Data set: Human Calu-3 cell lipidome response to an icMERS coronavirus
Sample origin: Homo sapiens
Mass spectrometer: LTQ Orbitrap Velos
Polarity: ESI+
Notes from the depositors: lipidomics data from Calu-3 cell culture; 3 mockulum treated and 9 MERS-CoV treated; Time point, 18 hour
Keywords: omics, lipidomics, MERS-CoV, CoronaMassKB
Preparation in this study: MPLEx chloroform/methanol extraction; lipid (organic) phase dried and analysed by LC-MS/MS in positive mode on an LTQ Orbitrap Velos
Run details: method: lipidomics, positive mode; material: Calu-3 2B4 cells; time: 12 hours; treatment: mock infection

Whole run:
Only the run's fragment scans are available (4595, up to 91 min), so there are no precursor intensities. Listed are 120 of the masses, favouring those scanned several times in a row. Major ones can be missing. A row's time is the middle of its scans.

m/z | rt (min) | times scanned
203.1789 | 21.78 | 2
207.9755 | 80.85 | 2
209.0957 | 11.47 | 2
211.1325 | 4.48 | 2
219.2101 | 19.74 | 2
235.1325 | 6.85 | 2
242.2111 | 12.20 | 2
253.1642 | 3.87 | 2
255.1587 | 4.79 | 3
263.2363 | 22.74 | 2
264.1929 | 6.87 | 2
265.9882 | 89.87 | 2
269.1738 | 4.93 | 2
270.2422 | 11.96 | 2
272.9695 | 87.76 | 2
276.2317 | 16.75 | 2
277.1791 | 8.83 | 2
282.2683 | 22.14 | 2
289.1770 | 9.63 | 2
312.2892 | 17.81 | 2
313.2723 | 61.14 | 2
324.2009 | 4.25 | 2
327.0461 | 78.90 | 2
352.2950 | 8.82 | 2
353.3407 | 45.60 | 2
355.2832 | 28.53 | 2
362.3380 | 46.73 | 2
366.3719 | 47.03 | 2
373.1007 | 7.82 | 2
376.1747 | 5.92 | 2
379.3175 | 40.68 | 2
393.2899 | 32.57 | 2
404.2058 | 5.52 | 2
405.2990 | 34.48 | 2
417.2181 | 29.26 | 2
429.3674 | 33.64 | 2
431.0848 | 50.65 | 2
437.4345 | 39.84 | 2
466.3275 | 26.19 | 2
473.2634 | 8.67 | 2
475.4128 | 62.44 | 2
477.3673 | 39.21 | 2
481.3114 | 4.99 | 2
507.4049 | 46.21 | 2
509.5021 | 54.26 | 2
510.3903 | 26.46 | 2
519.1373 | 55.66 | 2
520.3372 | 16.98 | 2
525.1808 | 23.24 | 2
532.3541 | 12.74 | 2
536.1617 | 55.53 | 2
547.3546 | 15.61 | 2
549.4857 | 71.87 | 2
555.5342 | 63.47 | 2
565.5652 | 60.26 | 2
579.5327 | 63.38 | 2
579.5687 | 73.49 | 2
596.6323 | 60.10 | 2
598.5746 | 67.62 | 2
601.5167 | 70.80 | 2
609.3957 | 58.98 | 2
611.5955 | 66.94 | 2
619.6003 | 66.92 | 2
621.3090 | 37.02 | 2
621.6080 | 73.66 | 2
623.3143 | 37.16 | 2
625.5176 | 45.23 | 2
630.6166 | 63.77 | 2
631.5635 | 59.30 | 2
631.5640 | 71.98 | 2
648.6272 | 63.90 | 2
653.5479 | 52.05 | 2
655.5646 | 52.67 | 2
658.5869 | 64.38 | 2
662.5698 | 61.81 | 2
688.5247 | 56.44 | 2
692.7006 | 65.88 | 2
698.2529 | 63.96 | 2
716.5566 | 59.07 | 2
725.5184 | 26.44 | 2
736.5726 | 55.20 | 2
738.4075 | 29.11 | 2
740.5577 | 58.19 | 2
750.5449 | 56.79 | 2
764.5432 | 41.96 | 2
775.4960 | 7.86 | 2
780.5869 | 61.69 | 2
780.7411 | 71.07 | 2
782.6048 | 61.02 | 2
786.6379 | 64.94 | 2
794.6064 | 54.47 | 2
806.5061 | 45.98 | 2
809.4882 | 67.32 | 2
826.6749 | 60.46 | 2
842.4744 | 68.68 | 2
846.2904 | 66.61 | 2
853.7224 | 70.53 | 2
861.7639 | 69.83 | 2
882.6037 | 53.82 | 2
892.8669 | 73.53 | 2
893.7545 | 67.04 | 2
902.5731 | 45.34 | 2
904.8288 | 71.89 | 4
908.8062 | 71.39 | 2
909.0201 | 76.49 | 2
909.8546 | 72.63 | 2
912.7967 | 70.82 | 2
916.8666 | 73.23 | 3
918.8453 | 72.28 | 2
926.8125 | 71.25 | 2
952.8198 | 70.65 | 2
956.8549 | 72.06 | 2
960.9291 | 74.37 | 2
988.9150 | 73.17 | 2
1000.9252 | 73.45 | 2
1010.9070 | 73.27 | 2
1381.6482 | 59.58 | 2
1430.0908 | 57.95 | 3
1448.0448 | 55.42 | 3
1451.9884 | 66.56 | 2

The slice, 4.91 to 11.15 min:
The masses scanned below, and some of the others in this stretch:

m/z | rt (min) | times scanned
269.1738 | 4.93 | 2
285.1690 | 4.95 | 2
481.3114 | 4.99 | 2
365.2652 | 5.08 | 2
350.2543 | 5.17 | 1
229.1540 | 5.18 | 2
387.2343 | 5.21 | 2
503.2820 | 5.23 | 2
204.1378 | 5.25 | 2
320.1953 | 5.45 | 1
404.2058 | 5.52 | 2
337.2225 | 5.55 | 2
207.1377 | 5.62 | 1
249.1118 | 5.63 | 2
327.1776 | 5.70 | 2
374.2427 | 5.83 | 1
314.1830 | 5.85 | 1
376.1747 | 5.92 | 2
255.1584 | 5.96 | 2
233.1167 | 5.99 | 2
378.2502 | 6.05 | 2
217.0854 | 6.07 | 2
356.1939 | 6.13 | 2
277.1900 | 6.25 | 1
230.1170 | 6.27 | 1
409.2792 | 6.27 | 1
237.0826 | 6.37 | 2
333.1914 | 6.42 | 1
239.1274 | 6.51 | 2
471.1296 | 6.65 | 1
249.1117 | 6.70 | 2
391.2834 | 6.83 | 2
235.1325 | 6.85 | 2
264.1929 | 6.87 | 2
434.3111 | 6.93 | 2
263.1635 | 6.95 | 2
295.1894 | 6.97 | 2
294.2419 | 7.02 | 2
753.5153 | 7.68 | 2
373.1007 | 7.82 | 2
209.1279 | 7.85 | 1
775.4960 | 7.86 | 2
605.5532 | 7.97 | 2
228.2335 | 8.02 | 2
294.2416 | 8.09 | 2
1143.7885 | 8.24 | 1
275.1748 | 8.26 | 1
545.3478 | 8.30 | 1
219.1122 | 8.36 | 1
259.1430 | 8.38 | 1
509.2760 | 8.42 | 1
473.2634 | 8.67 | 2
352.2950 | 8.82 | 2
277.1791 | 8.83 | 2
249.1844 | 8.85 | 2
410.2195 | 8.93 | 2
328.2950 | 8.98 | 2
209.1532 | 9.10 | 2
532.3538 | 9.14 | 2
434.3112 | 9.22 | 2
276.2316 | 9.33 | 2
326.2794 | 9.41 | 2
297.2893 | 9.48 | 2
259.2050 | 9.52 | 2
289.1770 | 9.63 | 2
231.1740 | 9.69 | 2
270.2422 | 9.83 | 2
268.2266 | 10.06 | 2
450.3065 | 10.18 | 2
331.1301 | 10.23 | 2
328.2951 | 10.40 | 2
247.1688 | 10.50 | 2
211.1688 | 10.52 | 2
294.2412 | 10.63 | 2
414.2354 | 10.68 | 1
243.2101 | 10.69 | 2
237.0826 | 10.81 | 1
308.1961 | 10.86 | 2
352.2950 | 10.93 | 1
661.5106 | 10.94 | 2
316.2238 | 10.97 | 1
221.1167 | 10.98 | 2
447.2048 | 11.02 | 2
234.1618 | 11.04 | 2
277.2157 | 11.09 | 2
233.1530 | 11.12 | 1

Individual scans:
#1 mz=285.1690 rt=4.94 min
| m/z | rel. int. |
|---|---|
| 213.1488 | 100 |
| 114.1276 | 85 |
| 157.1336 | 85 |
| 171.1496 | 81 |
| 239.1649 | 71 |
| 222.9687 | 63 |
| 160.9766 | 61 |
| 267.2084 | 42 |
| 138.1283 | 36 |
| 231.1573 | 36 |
Composition C15H25O5+; not identified further. A better scan would help confirm this.

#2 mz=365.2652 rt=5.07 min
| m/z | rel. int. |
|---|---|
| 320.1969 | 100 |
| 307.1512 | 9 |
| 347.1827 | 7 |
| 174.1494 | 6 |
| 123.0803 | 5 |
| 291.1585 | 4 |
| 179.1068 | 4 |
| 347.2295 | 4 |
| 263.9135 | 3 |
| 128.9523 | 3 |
Small ions: 174.1494 C9H20NO2+, 123.0803 C8H11O+.

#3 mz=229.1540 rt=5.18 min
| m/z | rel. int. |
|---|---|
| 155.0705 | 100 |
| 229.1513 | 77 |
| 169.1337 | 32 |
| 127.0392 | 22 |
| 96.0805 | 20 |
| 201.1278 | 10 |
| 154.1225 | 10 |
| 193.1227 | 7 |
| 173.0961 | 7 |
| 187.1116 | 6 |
Composition C11H21N2O3+; not identified further. A better scan would help confirm this. Confidence 0.91.
Peak assignments:
- 96.0805 C6H10N+
- 127.0392 C6H7O3+
- 154.1225 C9H16NO+ loss of C2H5NO2
- 155.0705 C8H11O3+ loss of C3H10N2
- 169.1337 C9H17N2O+ loss of C2H4O2

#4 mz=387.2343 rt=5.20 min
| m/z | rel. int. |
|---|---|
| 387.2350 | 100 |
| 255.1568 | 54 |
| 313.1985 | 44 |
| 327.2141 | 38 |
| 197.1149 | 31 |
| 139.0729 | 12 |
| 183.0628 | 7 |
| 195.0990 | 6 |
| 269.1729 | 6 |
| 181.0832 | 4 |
Ion C18H36NaO7+, likely [M+Na]+ of C18H36O7; structure open. Confidence 0.72.
Peak assignments:
- 139.0729 C6H12NaO2+
- 181.0832 C8H14NaO3+
- 183.0628 C7H12NaO4+
- 195.0990 C9H16NaO3+
- 197.1149 C9H18NaO3+
- 255.1568 C12H24NaO4+
- 269.1729 C13H26NaO4+
- 313.1985 C15H30NaO5+ loss of C3H6O2
- 327.2141 C16H32NaO5+ loss of C2H4O2
- 387.2350 C18H36NaO7+ precursor

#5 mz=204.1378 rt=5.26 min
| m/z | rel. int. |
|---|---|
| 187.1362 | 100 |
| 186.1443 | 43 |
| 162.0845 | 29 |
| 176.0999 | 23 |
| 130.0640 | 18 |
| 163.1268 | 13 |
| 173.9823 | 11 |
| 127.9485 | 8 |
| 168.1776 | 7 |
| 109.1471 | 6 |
Best ion formula, uncertain: C13H18NO+. Much of the strong signal is not assigned to this ion.

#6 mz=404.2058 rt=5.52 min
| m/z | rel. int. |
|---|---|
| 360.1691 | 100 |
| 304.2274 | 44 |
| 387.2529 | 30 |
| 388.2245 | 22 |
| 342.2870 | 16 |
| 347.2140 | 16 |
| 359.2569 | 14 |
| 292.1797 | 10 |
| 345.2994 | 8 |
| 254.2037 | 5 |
Composition C22H30NO6+; not identified further. A better scan would help confirm this. Much of the strong signal is not assigned to this ion.

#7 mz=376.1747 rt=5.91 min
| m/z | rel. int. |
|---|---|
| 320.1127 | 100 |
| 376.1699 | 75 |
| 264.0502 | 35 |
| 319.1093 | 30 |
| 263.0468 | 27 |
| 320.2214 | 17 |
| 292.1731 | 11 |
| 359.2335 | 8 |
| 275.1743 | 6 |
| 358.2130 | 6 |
Best ion formula, uncertain: C20H26NO6+. A better scan would help confirm this. Confidence 0.69.
Peak assignments:
- 264.0502 C12H10NO6+
- 320.1127 C16H18NO6+ loss of C4H8

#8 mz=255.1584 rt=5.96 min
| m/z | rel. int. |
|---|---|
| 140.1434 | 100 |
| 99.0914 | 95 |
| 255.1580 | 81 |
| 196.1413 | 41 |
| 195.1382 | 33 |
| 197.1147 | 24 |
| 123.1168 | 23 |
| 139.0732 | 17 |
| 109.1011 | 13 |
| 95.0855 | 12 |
Best ion formula, uncertain: C14H23O4+. Another ion of the same compound would help confirm this.

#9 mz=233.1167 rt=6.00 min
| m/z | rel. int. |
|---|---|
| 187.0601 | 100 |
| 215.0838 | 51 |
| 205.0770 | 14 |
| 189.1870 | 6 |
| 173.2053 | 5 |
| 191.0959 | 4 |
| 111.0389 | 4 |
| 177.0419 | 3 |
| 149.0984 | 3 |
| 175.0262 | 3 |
Composition C14H17O3+; not identified further. A better scan would help confirm this. Much of the strong signal is not assigned to this ion.

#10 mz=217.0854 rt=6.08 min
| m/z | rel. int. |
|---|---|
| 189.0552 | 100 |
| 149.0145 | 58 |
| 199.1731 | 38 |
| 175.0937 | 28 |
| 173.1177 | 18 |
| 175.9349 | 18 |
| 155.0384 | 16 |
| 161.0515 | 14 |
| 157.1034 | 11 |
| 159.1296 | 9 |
Best ion formula, uncertain: C13H13O3+. Much of the strong signal is not assigned to this ion.

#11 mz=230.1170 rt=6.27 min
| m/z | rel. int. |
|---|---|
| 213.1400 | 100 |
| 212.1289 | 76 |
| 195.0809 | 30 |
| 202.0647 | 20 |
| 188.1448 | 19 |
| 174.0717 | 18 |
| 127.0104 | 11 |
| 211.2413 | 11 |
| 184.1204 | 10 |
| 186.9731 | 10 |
Best ion formula, uncertain: C14H16NO2+. Much of the strong signal is not assigned to this ion.

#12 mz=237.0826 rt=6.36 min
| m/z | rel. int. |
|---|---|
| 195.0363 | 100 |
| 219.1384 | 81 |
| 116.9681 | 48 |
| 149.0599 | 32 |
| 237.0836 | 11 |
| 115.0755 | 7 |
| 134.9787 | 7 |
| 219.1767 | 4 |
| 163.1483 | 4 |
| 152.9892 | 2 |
Reads as inorganic or metal-containing ion. Confidence 0.54.

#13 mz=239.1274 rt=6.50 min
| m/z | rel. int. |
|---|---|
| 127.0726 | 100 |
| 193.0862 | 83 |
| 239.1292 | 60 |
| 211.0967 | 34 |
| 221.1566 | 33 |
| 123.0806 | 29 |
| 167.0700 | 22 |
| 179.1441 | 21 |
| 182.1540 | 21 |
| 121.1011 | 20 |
Ion C13H19O4+, likely [M+H]+ of C13H18O4; structure open. Confidence 0.73.
Peak assignments:
- 121.1011 C9H13+
- 123.0806 C8H11O+
- 167.0700 C9H11O3+ loss of C4H8O
- 193.0862 C11H13O3+ loss of C2H6O
- 211.0967 C11H15O4+ loss of C2H4
- 239.1292 C13H19O4+ precursor

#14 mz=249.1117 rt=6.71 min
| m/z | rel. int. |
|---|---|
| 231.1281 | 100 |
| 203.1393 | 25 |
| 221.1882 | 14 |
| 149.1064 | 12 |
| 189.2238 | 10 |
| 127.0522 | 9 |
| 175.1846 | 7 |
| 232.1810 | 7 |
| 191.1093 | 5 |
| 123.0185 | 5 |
Composition C14H17O4+; not identified further. A better scan would help confirm this. Much of the strong signal is not assigned to this ion.

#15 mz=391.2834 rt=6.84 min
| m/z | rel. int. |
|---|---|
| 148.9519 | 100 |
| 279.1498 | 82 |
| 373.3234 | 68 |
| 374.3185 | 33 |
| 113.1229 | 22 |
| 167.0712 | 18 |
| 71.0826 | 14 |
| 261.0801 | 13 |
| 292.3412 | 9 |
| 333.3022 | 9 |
Best ion formula, uncertain: C24H39O4+. Much of the strong signal is not assigned to this ion.

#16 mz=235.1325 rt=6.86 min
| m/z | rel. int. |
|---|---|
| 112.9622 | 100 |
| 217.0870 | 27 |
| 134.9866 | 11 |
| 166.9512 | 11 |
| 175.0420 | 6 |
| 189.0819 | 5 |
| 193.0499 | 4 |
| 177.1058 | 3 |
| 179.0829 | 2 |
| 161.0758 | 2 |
Best ion formula, uncertain: C14H19O3+. Much of the strong signal is not assigned to this ion.

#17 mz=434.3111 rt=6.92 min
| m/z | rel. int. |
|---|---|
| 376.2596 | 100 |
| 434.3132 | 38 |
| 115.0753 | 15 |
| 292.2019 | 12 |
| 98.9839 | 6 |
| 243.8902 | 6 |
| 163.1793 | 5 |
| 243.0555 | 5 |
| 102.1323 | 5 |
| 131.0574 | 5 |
Best ion formula, uncertain: C23H40N5O3+. A better scan would help confirm this. Confidence 0.73.
Peak assignments:
- 115.0753 C6H11O2+
- 292.2019 C16H26N3O2+
- 376.2596 C21H34N3O3+ loss of C2H6N2
- 434.3132 C23H40N5O3+ precursor

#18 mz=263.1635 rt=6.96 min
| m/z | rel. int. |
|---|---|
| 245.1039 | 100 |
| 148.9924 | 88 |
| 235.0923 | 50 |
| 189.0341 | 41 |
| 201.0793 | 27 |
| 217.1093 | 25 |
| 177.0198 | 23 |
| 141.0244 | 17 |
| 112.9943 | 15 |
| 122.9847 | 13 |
Composition C16H23O3+; not identified further. A better scan would help confirm this. Much of the strong signal is not assigned to this ion.

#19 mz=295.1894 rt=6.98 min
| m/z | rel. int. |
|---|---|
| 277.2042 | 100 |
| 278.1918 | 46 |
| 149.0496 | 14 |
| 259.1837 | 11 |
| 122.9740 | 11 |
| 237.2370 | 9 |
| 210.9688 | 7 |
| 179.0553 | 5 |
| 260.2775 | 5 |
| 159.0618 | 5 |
Best ion formula, uncertain: C17H27O4+. A better scan would help confirm this. Much of the strong signal is not assigned to this ion.

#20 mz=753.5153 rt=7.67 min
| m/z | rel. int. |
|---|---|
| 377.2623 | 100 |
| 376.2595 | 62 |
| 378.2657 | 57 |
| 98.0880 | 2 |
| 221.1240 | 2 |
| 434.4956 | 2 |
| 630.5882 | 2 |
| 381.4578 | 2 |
Possibly a dimer of the ion at 377.2623. Tentative formulas, best first: C41H74N2O8P+ 0.14.

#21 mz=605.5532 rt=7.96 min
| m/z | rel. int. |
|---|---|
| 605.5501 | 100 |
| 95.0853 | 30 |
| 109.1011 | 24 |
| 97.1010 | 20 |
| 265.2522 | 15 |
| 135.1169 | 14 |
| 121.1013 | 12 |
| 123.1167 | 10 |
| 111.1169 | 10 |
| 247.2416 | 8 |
Small ions: 135.1169 C10H15+, 123.1167 C9H15+, 121.1013 C9H13+, 111.1169 C8H15+, 109.1011 C8H13+, 97.1010 C7H13+, 95.0853 C7H11+.

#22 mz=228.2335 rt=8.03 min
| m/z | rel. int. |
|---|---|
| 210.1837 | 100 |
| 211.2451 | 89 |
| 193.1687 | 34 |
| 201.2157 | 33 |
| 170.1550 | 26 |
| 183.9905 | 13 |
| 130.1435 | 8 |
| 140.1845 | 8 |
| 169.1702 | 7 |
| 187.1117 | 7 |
No annotation.

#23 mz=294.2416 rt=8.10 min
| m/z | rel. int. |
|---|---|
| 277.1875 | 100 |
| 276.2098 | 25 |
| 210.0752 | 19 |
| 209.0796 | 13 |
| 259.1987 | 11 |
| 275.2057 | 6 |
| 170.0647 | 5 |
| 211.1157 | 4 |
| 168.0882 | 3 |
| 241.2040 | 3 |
Best ion formula, uncertain: C18H32NO2+. A better scan would help confirm this. Much of the strong signal is not assigned to this ion.

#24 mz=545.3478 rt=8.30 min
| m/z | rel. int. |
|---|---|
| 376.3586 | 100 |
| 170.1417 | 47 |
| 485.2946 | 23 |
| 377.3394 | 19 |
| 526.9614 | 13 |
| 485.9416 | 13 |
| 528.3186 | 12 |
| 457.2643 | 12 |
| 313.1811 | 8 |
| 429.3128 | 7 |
Best ion formula, uncertain: C31H50N2O4P+. Another ion of the same compound would help confirm this. Confidence 0.70.
Peak assignments:
- 376.3586 C25H46NO+
- 485.2946 C28H42N2O3P+ loss of C3H8O

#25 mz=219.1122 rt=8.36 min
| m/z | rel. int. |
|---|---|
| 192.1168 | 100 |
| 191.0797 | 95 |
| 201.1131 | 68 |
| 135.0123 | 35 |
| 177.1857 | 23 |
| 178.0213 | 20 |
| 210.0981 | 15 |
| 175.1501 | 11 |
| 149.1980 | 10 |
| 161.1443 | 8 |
Best ion formula, uncertain: C12H15N2O2+. A better scan would help confirm this. Much of the strong signal is not assigned to this ion.

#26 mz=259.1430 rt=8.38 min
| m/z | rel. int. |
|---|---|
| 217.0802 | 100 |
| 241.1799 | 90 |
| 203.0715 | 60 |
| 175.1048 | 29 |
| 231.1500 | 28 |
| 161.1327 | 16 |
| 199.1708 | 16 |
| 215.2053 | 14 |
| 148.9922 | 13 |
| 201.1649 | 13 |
Mass differences fit CO to 231.1500. Small ions: 161.1327 C12H17+.

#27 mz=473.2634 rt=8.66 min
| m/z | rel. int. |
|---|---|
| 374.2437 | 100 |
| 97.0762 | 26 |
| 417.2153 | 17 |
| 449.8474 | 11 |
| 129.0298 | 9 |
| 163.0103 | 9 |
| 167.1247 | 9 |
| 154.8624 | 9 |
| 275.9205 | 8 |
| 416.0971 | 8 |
Small ions: 97.0762 C5H9N2+.

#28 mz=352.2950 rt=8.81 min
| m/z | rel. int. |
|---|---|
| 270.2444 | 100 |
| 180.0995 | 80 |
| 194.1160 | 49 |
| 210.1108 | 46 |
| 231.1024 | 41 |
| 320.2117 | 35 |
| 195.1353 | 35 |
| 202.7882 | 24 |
Best ion formula, uncertain: C20H38N3O2+. A better scan would help confirm this.

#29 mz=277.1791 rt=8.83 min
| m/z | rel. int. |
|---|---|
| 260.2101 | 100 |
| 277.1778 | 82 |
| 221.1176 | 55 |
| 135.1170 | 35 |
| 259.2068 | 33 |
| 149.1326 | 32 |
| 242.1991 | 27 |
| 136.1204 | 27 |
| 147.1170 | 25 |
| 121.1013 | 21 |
Best ion formula, uncertain: C17H25O3+.

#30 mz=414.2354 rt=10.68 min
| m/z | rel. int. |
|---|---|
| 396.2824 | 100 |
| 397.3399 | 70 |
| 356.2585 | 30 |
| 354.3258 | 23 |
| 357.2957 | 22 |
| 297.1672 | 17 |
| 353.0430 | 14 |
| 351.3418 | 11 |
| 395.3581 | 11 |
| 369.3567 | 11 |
Composition C21H33N3NaO4+; not identified further. Another ion of the same compound would help confirm this.

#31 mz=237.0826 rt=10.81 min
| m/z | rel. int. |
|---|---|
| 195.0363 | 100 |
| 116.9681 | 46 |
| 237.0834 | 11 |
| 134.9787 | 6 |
Reads as inorganic or metal-containing ion. Confidence 0.93.

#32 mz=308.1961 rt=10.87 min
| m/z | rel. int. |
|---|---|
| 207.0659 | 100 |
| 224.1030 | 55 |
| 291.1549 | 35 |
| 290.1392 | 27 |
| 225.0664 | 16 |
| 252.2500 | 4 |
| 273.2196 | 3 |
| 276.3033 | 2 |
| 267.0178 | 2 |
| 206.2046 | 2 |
Composition C16H26N3O3+; not identified further. A better scan would help confirm this. Much of the strong signal is not assigned to this ion.

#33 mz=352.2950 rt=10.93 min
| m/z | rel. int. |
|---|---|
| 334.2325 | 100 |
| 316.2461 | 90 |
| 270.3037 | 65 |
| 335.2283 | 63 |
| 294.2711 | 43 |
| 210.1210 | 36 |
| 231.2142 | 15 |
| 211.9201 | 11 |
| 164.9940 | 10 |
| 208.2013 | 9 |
Best ion formula, uncertain: C20H38N3O2+. A better scan would help confirm this. Much of the strong signal is not assigned to this ion.

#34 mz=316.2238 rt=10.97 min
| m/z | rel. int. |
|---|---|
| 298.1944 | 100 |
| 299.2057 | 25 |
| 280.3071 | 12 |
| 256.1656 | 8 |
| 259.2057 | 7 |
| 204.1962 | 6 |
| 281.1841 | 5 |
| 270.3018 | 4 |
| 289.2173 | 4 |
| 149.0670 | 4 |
Best ion formula, uncertain: C18H31NNaO2+. Another ion of the same compound would help confirm this.

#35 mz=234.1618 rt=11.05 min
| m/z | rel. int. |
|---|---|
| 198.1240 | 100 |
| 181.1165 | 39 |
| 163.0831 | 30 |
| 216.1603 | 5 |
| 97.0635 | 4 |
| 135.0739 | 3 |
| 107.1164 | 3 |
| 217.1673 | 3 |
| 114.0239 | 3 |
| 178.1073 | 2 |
Best ion formula, uncertain: C12H25ClNO+. A better scan would help confirm this. Much of the strong signal is not assigned to this ion.

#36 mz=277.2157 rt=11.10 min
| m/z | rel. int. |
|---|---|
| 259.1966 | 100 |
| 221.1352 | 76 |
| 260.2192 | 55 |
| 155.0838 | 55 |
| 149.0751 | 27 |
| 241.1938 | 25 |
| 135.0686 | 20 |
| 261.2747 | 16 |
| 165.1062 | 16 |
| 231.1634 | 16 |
Best ion formula, uncertain: C18H29O2+. A better scan would help confirm this. Much of the strong signal is not assigned to this ion.

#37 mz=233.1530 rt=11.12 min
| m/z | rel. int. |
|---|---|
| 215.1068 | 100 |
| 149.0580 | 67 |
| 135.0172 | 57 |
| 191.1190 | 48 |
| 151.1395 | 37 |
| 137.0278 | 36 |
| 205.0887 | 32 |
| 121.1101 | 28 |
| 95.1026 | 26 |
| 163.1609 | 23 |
Composition C15H21O2+; not identified further. A better scan would help confirm this. Much of the strong signal is not assigned to this ion.

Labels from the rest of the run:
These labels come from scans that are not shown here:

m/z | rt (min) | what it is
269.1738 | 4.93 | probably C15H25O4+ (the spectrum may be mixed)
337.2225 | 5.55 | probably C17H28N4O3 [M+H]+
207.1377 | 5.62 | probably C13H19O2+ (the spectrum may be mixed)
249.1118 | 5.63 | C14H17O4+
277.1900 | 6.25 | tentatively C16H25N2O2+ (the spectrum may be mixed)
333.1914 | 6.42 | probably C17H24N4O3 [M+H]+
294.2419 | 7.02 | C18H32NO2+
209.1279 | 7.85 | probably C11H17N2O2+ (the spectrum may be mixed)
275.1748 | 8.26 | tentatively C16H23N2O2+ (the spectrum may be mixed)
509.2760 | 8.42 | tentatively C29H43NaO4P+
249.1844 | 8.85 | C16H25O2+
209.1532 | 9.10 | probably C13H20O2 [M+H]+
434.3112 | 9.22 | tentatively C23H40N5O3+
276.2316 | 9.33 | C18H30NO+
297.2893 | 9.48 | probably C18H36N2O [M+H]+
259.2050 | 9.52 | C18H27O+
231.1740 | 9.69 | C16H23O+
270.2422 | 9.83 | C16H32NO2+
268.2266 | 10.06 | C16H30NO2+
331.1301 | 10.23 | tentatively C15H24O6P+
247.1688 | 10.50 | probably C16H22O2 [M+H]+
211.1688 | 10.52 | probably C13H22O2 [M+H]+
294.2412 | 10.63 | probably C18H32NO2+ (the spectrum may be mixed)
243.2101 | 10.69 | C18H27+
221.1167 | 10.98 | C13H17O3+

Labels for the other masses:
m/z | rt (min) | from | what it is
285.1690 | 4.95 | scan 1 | probably C15H25O5+
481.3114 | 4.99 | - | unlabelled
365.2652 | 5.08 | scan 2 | unlabelled
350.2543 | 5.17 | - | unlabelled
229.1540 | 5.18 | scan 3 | probably C11H21N2O3+
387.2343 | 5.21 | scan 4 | probably C18H36O7 [M+Na]+
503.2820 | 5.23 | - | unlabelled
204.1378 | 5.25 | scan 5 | tentatively C13H18NO+ (the spectrum may be mixed)
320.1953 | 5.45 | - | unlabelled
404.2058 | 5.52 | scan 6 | probably C22H30NO6+ (the spectrum may be mixed)
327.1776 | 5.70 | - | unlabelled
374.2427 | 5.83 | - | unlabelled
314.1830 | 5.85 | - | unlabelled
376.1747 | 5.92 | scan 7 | tentatively C20H26NO6+
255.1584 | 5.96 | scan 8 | tentatively C14H23O4+
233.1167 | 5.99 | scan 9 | probably C14H17O3+ (the spectrum may be mixed)
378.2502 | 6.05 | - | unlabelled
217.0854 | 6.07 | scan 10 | tentatively C13H13O3+ (the spectrum may be mixed)
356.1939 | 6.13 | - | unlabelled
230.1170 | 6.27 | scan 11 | tentatively C14H16NO2+ (the spectrum may be mixed)
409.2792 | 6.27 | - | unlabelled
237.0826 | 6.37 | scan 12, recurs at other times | probably an inorganic or metal-containing ion (perhaps background, or a peak's tail)
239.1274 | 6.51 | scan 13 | probably C13H18O4 [M+H]+
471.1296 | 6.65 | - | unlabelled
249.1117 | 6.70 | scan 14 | probably C14H17O4+ (the spectrum may be mixed)
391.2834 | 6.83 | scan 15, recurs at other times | tentatively C24H39O4+ (the spectrum may be mixed) (perhaps background, or a peak's tail)
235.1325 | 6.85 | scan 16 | tentatively C14H19O3+ (the spectrum may be mixed)
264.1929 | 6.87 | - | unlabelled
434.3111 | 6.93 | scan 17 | tentatively C23H40N5O3+
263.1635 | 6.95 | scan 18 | probably C16H23O3+ (the spectrum may be mixed)
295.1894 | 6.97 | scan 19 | tentatively C17H27O4+ (the spectrum may be mixed)
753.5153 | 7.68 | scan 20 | unlabelled
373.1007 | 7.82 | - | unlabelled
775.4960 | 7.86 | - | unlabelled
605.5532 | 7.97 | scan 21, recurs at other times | unlabelled (perhaps background, or a peak's tail)
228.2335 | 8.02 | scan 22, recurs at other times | unlabelled (perhaps background, or a peak's tail)
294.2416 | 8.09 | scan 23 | tentatively C18H32NO2+ (the spectrum may be mixed)
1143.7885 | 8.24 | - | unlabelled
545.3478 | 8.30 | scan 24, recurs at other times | tentatively C31H50N2O4P+ (perhaps background, or a peak's tail)
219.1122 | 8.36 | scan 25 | tentatively C12H15N2O2+ (the spectrum may be mixed)
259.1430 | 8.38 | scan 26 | unlabelled
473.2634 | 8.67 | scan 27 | unlabelled
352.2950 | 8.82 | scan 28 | tentatively C20H38N3O2+
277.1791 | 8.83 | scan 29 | tentatively C17H25O3+
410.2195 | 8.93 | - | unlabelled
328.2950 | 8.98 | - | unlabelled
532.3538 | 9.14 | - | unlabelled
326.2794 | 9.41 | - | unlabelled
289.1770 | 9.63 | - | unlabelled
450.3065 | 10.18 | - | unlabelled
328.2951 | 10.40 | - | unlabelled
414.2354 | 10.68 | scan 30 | probably C21H33N3NaO4+
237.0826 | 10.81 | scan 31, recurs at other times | probably an inorganic or metal-containing ion (perhaps background, or a peak's tail)
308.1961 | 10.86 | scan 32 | probably C16H26N3O3+ (the spectrum may be mixed)
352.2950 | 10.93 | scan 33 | tentatively C20H38N3O2+ (the spectrum may be mixed)
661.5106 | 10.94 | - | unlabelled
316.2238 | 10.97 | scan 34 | tentatively C18H31NNaO2+
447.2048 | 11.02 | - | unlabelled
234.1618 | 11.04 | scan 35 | tentatively C12H25ClNO+ (the spectrum may be mixed)
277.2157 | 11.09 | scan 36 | tentatively C18H29O2+ (the spectrum may be mixed)
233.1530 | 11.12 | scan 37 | probably C15H21O2+ (the spectrum may be mixed)